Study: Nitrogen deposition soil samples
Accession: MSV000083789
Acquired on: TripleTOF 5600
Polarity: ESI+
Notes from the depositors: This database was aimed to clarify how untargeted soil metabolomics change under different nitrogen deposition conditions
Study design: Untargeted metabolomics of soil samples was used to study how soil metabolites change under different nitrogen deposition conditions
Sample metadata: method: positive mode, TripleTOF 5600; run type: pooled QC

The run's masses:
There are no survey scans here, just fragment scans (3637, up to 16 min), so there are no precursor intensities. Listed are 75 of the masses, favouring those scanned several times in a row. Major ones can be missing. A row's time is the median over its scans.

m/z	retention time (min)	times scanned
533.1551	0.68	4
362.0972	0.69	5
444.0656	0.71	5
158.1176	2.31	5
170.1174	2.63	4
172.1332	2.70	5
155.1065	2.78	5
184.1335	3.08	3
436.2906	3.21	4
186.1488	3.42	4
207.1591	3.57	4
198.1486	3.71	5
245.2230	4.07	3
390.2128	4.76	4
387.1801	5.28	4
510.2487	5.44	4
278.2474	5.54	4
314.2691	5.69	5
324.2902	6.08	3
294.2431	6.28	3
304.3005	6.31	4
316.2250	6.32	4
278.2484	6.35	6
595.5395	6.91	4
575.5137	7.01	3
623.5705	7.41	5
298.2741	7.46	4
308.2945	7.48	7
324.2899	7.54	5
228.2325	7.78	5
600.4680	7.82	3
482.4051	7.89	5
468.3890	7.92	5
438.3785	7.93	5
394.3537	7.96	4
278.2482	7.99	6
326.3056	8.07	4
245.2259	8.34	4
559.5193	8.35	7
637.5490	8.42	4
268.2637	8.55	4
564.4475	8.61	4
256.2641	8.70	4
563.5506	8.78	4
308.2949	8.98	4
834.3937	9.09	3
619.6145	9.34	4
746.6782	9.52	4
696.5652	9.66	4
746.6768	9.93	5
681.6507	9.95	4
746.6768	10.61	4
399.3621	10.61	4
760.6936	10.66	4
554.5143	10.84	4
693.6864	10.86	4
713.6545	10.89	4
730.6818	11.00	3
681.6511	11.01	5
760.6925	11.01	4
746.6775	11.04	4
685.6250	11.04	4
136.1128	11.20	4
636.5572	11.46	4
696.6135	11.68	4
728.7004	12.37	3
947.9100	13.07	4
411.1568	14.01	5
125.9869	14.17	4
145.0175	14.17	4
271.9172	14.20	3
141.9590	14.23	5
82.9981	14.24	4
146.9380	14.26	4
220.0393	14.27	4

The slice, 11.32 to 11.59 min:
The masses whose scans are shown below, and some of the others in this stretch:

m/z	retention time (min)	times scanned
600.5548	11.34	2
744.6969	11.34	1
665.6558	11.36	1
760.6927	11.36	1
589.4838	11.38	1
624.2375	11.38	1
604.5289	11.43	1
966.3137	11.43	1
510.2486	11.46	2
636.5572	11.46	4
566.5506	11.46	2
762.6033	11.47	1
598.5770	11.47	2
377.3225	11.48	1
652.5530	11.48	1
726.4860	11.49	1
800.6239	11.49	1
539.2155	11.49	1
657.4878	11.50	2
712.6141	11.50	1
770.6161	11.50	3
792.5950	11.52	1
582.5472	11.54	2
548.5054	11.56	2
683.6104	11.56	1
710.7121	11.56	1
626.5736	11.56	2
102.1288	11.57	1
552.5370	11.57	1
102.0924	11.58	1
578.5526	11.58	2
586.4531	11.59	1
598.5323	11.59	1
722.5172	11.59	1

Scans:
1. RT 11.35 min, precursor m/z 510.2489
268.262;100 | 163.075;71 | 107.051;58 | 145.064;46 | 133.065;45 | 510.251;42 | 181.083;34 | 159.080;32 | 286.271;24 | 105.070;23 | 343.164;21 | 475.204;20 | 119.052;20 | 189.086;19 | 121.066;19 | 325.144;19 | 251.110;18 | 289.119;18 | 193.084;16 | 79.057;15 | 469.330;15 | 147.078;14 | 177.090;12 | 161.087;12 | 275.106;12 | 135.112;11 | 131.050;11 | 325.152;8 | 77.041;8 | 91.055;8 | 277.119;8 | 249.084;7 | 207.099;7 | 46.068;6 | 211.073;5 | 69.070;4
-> Ion formula probably C29H36NO7+. This ion alone may not settle the call.

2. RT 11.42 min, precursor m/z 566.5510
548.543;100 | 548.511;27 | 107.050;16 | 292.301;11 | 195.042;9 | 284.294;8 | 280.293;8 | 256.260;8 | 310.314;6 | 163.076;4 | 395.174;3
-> A weak lead: Cer 36:1;O2, C36H71NO3, [M+H]+. Estimated probability 0.63.
Peaks:
  107.050: C7H7O+
  284.294: C18H38NO+
  292.301: C20H38N+
  548.543: C36H70NO2+ (H2O lost)

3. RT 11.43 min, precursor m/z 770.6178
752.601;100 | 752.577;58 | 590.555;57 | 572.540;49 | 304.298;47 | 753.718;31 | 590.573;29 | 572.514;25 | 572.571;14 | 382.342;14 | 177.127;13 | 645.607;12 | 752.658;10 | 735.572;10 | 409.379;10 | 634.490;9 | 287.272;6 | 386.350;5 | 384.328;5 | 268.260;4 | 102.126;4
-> Likely formula C44H83NO9 ([M+H]+, ion C44H84NO9+). Estimated probability 0.71.
Peaks:
  177.127: C12H17O+
  287.272: C21H35+
  304.298: C21H38N+
  384.328: C26H42NO+
  572.514: C38H68O3+•
  572.540: C38H70NO2+
  590.555: C38H72NO3+
  634.490: C34H68NO9+
  735.572: C44H79O8+ (H2O + NH3 lost)
  752.577: C44H80O9+•
  752.601: C44H82NO8+ (H2O lost)

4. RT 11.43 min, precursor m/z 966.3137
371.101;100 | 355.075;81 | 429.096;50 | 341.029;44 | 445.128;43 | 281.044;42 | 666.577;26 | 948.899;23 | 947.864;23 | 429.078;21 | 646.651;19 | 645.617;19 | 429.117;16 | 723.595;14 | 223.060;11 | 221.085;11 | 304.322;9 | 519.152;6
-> Likely siloxane background ion. This scan alone may not settle the call. Estimated probability 0.93.

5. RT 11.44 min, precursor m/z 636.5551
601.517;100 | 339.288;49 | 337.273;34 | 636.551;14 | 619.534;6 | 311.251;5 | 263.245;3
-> diacylglycerol; DG 18:1_18:2; C39H70O5; [M+NH4]+. Double-bond positions are not determined.
Peaks:
  337.273: C21H37O3+
  339.288: C21H39O3+
  601.517: C39H69O4+ (H2O + NH3 lost)
  619.534: C39H71O5+ (NH3 lost)
  636.551: C39H74NO5+ precursor

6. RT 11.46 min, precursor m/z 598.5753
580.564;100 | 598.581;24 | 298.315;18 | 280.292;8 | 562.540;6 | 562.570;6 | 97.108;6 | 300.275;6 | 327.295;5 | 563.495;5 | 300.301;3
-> Likely formula C37H75NO4 ([M+H]+, ion C37H76NO4+). Estimated probability 0.93. Class: Sphingolipids.
Peaks:
  580.564: C37H74NO3+ (H2O lost)
  598.581: C37H76NO4+ precursor

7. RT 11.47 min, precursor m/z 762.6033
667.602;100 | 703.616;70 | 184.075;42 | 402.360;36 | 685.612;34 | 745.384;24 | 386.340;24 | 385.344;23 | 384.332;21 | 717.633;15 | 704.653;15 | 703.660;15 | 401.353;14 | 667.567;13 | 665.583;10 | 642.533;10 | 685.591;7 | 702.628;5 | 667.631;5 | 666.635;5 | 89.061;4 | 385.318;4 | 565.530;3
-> Ion formula probably C42H85NO8P+. Estimated probability 0.74.
Peaks:
  184.075: C12H10NO+
  385.344: C27H45O+
  402.360: C23H48NO4+
  665.583: C38H82O6P+ (C4H3NO2 lost)
  666.635: C42H84NO4+ (HO4P lost)
  667.567: C37H80O7P+ (C5H5NO lost)
  685.591: C41H82O5P+ (CH3NO3 lost)

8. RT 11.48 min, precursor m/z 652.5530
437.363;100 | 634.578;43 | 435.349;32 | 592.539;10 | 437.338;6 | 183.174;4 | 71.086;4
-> [M+NH4]+ of TG 36:2, C39H70O6 (rule-based lipid annotation).
Peaks:
  435.349: C27H47O4+
  437.363: C27H49O4+

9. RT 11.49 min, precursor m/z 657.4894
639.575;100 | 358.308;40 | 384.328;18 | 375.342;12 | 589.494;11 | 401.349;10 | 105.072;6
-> Elutes with scan 5, and the two masses fit one molecule, C39H70O5, as [M+NH4]+ there and [M+K]+ here. That would make the ion C39H70KO5+.

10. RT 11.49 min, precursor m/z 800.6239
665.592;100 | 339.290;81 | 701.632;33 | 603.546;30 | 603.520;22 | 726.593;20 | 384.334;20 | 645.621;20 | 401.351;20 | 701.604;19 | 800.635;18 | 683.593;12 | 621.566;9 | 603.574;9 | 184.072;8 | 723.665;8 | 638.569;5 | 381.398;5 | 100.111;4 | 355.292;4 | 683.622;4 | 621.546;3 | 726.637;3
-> Formula only (level 4): ion C45H86NO10+; adduct uncertain.
Peaks:
  100.111: C6H14N+
  339.290: C21H39O3+
  603.520: C35H71O7+
  603.574: C40H75O3+
  638.569: C39H76NO5+
  645.621: C43H81O3+
  701.632: C42H85O7+ (C3HNO3 lost)
  726.593: C42H80NO8+ (C3H6O2 lost)

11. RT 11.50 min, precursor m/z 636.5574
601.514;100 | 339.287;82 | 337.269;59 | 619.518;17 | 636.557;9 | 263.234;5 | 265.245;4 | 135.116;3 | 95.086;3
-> Ion formula C39H74NO5+; adduct and structure open. This scan alone may not settle the call.

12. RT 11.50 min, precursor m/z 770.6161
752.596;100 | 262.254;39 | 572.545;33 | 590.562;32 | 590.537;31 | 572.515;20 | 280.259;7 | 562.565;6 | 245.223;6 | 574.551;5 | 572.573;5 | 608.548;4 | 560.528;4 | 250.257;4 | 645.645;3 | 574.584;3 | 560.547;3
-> Ion formula C44H84NO9+; adduct and structure open. Estimated probability 0.98. Class: Sphingolipids. This scan alone may not settle the call.
Peaks:
  262.254: C18H32N+
  560.528: C33H70NO5+
  572.515: C38H68O3+•
  572.545: C38H70NO2+
  572.573: C39H74NO+
  590.537: C34H72NO6+

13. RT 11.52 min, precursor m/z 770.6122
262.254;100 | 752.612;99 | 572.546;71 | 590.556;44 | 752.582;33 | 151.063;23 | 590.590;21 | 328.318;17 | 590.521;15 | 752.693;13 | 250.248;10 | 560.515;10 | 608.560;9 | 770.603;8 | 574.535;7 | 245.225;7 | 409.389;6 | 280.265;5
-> A weak lead: HexCer 38:2;O3, C44H83NO9, [M+H]+.

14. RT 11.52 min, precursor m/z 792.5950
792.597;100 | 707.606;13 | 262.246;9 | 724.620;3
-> Comes out with scan 13, and together they fit one molecule, C44H83NO9, as [M+H]+ there and [M+Na]+ here. So this ion is probably C44H83NNaO9+.

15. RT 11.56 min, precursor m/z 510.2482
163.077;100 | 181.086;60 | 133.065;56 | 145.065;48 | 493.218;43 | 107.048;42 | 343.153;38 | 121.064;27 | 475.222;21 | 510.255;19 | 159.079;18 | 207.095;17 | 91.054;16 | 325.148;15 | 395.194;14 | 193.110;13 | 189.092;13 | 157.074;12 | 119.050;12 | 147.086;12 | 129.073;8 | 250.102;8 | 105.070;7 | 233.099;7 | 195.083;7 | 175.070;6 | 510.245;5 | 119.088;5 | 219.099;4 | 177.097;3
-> Likely formula C29H32O7 ([M+NH4]+, ion C29H36NO7+). Estimated probability 0.85. Class: Benzene and substituted derivatives.
Peaks:
  91.054: C7H7+
  105.070: C8H9+
  119.050: C8H7O+
  121.064: C8H9O+
  133.065: C9H9O+
  145.065: C10H9O+
  163.077: C10H11O2+
  181.086: C10H13O3+
  189.092: C12H13O2+
  193.110: C11H15NO2+•
  343.153: C20H23O5+
  395.194: C20H29NO7+•
  510.245: C29H36NO7+ precursor
  510.255: C29H36NO7+ precursor

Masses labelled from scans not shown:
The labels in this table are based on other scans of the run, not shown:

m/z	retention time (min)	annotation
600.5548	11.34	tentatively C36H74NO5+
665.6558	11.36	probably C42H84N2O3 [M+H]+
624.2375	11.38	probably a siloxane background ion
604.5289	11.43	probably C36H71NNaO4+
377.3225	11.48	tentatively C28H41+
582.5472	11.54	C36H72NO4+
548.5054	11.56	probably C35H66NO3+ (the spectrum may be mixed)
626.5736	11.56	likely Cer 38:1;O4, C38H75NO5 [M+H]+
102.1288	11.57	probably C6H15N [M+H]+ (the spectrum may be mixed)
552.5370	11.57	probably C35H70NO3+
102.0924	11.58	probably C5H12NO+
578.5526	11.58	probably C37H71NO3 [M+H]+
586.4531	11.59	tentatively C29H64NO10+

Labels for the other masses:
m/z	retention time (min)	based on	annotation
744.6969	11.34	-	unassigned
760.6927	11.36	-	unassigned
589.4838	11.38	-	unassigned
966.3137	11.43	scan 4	probably a siloxane background ion
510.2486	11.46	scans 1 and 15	probably C29H32O7 [M+NH4]+
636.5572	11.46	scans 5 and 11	DG 18:1_18:2, C39H70O5 [M+NH4]+
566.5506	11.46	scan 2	tentatively Cer 36:1;O2, C36H71NO3 [M+H]+
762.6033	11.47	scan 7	tentatively C42H85NO8P+
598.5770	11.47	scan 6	probably C37H75NO4 [M+H]+
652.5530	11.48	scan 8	TG 36:2, C39H70O6 [M+NH4]+
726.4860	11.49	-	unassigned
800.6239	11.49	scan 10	C45H86NO10+
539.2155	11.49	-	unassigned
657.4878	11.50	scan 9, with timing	probably [M+K]+ of the molecule that gives 636.5572 (DG 18:1_18:2)
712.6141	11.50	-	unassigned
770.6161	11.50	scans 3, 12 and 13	tentatively HexCer 38:2;O3, C44H83NO9 [M+H]+
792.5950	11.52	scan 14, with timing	probably [M+Na]+ of the molecule that gives 770.6161 (tentatively HexCer 38:2;O3)
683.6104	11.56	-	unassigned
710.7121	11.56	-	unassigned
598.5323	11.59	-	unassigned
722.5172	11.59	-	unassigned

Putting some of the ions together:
- At 11.46 min, 2 masses probably come from one molecule, DG 18:1_18:2 (C39H70O5): 636.5572 [M+NH4]+ and 657.4878 [M+K]+.
- At 11.50 min, 2 masses probably come from one molecule, tentatively HexCer 38:2;O3 (C44H83NO9): 770.6161 [M+H]+ and 792.5950 [M+Na]+.